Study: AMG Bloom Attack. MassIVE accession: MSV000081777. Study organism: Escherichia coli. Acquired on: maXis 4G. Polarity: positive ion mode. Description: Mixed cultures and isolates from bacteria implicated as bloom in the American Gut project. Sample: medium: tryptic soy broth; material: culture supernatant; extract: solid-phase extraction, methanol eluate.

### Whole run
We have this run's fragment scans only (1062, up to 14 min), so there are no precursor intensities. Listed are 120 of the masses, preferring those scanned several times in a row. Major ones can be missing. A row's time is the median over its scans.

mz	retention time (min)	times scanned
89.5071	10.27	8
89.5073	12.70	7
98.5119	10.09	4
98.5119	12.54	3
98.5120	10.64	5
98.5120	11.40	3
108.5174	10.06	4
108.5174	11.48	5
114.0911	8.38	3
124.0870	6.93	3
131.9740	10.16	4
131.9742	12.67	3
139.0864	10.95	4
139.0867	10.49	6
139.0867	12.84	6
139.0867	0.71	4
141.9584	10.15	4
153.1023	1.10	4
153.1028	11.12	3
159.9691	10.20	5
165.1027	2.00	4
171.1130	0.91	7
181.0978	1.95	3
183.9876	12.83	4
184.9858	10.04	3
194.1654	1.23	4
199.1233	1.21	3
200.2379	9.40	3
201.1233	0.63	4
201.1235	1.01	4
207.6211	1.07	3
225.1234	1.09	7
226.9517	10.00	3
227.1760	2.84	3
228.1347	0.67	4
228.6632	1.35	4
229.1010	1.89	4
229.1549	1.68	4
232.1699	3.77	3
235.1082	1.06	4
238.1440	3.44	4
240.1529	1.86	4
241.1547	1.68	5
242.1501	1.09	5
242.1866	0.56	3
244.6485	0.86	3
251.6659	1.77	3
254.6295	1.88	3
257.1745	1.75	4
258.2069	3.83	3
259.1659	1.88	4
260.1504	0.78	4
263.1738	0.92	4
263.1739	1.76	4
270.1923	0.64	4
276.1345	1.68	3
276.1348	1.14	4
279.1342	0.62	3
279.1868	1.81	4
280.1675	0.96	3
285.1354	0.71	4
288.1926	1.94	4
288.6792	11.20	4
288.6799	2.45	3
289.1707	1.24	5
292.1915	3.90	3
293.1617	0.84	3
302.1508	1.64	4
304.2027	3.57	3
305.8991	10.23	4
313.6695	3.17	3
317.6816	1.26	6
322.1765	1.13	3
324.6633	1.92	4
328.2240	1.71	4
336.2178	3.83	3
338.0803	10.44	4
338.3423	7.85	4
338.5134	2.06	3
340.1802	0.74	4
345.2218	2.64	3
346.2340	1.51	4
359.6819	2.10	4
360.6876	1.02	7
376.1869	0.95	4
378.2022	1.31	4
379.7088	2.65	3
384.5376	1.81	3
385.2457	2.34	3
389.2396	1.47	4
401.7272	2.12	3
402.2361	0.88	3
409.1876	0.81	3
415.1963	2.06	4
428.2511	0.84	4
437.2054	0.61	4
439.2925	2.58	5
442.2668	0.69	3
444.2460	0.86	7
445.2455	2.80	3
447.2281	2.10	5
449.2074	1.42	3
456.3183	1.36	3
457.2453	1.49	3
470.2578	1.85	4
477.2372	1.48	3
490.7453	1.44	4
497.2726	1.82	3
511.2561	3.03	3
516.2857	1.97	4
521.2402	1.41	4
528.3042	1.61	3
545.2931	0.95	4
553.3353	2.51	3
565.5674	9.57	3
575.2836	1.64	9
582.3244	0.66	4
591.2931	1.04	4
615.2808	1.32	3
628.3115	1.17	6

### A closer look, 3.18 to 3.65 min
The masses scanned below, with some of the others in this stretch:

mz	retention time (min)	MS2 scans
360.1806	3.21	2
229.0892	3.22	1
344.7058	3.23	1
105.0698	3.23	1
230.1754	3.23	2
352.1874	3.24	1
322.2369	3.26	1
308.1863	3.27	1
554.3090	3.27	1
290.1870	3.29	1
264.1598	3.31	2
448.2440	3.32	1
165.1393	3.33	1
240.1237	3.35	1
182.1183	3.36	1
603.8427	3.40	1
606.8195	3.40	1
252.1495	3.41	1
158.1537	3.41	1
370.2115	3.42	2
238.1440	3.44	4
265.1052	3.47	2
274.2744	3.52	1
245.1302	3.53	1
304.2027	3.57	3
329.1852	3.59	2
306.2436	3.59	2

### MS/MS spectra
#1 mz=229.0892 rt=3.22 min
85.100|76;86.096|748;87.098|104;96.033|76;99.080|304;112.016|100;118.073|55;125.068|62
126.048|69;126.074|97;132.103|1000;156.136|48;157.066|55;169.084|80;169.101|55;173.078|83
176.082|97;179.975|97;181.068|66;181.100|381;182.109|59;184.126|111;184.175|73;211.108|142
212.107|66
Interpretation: Small ions: 85.100 C6H13+. Formula: undetermined. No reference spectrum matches.

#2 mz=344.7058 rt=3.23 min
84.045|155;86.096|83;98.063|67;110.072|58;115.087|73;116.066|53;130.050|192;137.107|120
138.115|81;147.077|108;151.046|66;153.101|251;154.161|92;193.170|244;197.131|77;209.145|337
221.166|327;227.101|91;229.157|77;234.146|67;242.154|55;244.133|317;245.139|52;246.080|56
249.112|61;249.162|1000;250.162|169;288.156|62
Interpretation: Small ions: 115.087 C5H11N2O+, 86.096 C5H12N+, 84.045 C4H6NO+. Possible markers: 84.045 (glutamate or glutamine fragment). Formula: undetermined. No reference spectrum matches.

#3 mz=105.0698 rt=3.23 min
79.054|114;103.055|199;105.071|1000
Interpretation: The ion is C8H9+.

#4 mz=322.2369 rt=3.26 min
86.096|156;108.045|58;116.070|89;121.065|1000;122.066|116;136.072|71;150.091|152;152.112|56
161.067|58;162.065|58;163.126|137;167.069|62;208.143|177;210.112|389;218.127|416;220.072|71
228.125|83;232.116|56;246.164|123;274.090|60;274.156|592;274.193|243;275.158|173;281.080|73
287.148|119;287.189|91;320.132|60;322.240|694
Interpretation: Best ion formula, uncertain: C19H32NO3+.
Peaks:
- 86.096 = C5H12N+
- 108.045 = C6H6NO+
- 116.070 = C5H10NO2+
- 121.065 = C8H9O+
- 150.091 = C9H12NO+
- 167.069 = C9H11O3+
- 210.112 = C11H16NO3+
- 322.240 = C19H32NO3+ (precursor)

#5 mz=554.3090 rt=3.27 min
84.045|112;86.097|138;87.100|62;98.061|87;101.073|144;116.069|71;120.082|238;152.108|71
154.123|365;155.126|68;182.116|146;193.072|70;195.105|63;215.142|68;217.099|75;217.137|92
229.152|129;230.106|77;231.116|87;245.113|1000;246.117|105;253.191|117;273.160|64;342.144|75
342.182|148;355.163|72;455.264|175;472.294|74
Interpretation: Small ions: 116.069 C5H10NO2+, 98.061 C5H8NO+, 86.097 C5H12N+, 84.045 C4H6NO+. Formula: undetermined. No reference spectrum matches.

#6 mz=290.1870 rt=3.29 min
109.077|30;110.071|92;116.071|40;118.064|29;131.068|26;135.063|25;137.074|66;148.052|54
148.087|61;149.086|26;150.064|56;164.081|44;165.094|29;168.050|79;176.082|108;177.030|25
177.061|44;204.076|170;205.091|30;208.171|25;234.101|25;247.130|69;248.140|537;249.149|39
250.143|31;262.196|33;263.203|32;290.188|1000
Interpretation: Best ion formula, uncertain: C16H24N3O2+. This scan alone may not settle the call.
Peaks:
- 109.077 = C6H9N2+
- 110.071 = C5H8N3+
- 116.071 = C5H10NO2+
- 118.064 = C8H8N+
- 148.087 = C8H10N3+
- 164.081 = C8H10N3O+
- 176.082 = C9H10N3O+
- 204.076 = C10H10N3O2+ (loss of C6H14)
- 208.171 = C13H22NO+ (loss of C3H2N2O)
- 248.140 = C13H18N3O2+ (loss of C3H6)
- 290.188 = C16H24N3O2+ (precursor)

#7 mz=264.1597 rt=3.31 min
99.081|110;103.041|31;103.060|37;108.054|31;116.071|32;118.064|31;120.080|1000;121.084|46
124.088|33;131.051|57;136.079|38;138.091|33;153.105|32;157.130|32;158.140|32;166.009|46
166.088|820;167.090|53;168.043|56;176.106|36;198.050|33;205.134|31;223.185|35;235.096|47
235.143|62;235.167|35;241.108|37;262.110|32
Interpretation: Tentatively Phe-C6:0, CCCCCC(=O)NC(Cc1ccccc1)C(=O)O or a related isomer (C15H21NO3, [M+H]+). This scan alone may not settle the call.
Peaks:
- 99.081 = C6H11O+
- 120.080 = C8H10N+
Possible structures for C15H21NO3 [M+H]+ (probability):
- Phe-C6:0, CCCCCC(=O)NC(Cc1ccccc1)C(=O)O: 0.28
- 2-(4-methylpentanoylamino)-3-phenylpropanoic acid, CC(C)CCC(=O)NC(Cc1ccccc1)C(=O)O: 0.15
- other: 0.57

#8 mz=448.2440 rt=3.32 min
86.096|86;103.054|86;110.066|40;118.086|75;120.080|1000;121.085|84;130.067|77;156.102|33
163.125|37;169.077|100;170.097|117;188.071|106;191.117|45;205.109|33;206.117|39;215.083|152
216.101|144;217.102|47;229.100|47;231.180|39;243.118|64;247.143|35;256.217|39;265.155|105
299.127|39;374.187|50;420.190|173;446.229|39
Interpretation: Small ions: 118.086 C5H12NO2+, 86.096 C5H12N+. Candidate ion formulas, none certain: C23H34N3O6+, score 0.08. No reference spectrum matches.

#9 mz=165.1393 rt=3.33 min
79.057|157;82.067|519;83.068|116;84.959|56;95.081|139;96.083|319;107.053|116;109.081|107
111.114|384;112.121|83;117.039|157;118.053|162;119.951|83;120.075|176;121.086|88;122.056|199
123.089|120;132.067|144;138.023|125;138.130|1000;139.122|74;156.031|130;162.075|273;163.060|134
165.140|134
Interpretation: Best ion formula, uncertain: C10H17N2+. This scan alone may not settle the call. Some main peaks are unassigned, so the spectrum may be mixed.

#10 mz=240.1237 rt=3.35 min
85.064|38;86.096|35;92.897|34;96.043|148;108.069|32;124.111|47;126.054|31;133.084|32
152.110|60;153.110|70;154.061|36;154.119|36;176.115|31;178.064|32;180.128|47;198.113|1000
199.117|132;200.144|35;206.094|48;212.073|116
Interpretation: Ion C12H18NO4+, likely [M+H]+ of C12H17NO4; structure open. This scan alone may not settle the call.
Peaks:
- 96.043 = C5H6NO+
- 124.111 = C8H14N+
- 198.113 = C10H16NO3+ (loss of C2H2O)

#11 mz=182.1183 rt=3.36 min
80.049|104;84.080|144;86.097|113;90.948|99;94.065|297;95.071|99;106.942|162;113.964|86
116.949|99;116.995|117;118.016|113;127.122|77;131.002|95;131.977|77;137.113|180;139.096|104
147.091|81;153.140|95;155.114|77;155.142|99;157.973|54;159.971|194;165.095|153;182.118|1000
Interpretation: Best ion formula, uncertain: C10H16NO2+.

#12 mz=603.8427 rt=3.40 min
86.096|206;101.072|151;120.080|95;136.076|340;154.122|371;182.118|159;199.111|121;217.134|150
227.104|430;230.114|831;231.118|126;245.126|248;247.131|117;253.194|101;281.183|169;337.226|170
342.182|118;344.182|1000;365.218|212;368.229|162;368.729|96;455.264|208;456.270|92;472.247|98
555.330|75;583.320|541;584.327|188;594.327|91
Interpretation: Small ions: 101.072 C4H9N2O+, 86.096 C5H12N+. Possible markers: 86.096 (leucine or isoleucine immonium). Formula: undetermined. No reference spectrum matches.

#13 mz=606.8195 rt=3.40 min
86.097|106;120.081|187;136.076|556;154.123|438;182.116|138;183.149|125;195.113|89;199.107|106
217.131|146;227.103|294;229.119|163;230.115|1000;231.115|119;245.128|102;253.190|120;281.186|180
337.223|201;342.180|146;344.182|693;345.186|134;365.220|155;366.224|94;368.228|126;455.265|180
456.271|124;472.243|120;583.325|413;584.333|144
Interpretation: Small ions: 120.081 C8H10N+, 86.097 C5H12N+. Possible markers: 120.081 (phenylalanine immonium). Formula: undetermined. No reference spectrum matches.

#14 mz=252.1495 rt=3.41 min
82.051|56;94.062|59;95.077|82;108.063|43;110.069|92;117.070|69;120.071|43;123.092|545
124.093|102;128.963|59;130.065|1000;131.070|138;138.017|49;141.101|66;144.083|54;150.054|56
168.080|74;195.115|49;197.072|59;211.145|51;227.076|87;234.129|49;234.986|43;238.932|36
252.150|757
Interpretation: Ion C16H18N3+, likely [M+H]+ of C16H17N3; structure open. Likely class: Indoles and derivatives. This scan alone may not settle the call.
Peaks:
- 117.070 = C9H9+
- 123.092 = C7H11N2+
- 130.065 = C9H8N+
- 168.080 = C12H10N+ (loss of C4H8N2)
- 195.115 = C15H15+ (loss of CH3N3)
- 252.150 = C16H18N3+ (precursor)

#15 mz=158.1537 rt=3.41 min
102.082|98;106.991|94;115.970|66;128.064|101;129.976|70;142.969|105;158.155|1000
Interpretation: Best ion formula, uncertain: C9H20NO+. This scan alone may not settle the call.

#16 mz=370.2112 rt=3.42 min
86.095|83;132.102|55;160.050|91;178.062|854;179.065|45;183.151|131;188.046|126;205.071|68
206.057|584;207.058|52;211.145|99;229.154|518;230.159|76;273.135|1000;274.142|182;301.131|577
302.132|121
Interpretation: Best ion formula, uncertain: C21H28N3O3+. Another ion of the same compound would help confirm this.
Peaks:
- 86.095 = C5H12N+
- 132.102 = C6H14NO2+
- 160.050 = C8H6N3O+
- 178.062 = C8H8N3O2+
- 188.046 = C9H6N3O2+
- 206.057 = C9H8N3O3+
- 211.145 = C11H19N2O2+
- 229.154 = C11H21N2O3+
- 274.142 = C16H20NO3+ (loss of C5H8N2)

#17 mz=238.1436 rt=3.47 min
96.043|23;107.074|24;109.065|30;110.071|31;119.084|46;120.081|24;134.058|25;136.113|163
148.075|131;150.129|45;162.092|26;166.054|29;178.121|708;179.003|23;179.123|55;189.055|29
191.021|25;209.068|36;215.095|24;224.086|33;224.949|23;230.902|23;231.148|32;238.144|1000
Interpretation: Ion C13H20NO3+, likely [M+H]+ of C13H19NO3; structure open.
Peaks:
- 109.065 = C7H9O+
- 119.084 = C9H11+
- 136.113 = C9H14N+
- 148.075 = C9H10NO+ (loss of C4H10O2)
- 150.129 = C10H16N+ (loss of C3H4O3)
- 178.121 = C11H16NO+ (loss of C2H4O2)
- 238.144 = C13H20NO3+ (precursor)

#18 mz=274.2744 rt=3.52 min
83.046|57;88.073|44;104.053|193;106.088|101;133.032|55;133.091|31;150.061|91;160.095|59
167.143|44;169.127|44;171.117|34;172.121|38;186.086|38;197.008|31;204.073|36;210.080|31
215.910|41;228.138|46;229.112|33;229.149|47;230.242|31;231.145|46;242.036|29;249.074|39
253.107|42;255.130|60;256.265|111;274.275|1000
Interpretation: Best ion formula, uncertain: C16H36NO2+.

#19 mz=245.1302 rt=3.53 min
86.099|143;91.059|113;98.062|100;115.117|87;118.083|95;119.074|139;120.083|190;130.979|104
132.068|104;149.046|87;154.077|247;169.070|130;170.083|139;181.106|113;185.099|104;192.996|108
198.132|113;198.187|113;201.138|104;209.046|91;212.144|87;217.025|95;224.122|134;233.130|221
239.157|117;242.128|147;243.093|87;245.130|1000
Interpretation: The ion is C14H17N2O2+. This scan alone may not settle the call.

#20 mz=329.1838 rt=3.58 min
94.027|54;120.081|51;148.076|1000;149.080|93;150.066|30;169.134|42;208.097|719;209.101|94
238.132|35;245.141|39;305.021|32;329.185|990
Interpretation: Best ion formula, uncertain: C19H25N2O3+.
Peaks:
- 120.081 = C8H10N+
- 148.076 = C9H10NO+
- 169.134 = C9H17N2O+
- 208.097 = C11H14NO3+
- 329.185 = C19H25N2O3+ (precursor)

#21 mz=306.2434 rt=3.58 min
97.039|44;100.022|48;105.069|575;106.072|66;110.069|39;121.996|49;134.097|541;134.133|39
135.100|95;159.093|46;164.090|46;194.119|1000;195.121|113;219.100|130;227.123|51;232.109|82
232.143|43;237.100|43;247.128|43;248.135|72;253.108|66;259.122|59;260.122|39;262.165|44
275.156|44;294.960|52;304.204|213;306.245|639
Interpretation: The ion is C19H32NO2+. This scan alone may not settle the call.
Peaks:
- 105.069 = C8H9+
- 134.097 = C9H12N+
- 194.119 = C11H16NO2+
- 306.245 = C19H32NO2+ (precursor)

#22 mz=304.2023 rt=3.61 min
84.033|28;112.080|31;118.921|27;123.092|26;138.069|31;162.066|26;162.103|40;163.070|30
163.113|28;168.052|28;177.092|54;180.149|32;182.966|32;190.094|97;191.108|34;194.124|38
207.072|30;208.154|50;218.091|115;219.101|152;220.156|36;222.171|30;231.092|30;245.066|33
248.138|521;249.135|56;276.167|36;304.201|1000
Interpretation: Ion C17H26N3O2+, likely [M+H]+ of C17H25N3O2; structure open. This scan alone may not settle the call.
Peaks:
- 123.092 = C7H11N2+
- 162.066 = C8H8N3O+
- 162.103 = C9H12N3+
- 177.092 = C11H13O2+
- 180.149 = C10H18N3+
- 191.108 = C12H15O2+
- 218.091 = C11H12N3O2+ (loss of C6H14)
- 248.138 = C13H18N3O2+ (loss of C4H8)
- 276.167 = C15H22N3O2+ (loss of C2H4)
- 304.201 = C17H26N3O2+ (precursor)

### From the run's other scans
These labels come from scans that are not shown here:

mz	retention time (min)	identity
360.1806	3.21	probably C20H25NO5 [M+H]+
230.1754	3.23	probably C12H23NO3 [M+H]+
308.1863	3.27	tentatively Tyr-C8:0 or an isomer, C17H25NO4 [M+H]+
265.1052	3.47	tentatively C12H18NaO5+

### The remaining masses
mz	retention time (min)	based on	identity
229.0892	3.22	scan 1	unknown
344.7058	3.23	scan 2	unknown
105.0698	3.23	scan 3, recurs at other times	probably C8H9+ (perhaps background, or a peak's tail)
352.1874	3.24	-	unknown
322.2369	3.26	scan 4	tentatively C19H32NO3+
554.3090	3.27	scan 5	unknown
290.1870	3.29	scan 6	tentatively C16H24N3O2+
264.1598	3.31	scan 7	tentatively Phe-C6:0 or an isomer, C15H21NO3 [M+H]+
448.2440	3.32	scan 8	unknown
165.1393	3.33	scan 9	tentatively C10H17N2+ (the spectrum may be mixed)
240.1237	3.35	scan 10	probably C12H17NO4 [M+H]+
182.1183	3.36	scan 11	tentatively C10H16NO2+
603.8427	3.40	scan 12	unknown
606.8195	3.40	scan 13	unknown
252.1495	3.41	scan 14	probably C16H17N3 [M+H]+
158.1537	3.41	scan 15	tentatively C9H20NO+
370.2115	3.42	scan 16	tentatively C21H28N3O3+
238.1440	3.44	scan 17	probably C13H19NO3 [M+H]+
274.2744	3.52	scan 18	tentatively C16H36NO2+
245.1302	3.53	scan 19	probably C14H17N2O2+
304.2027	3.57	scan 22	probably C17H25N3O2 [M+H]+
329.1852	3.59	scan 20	tentatively C19H25N2O3+
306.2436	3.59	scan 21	probably C19H32NO2+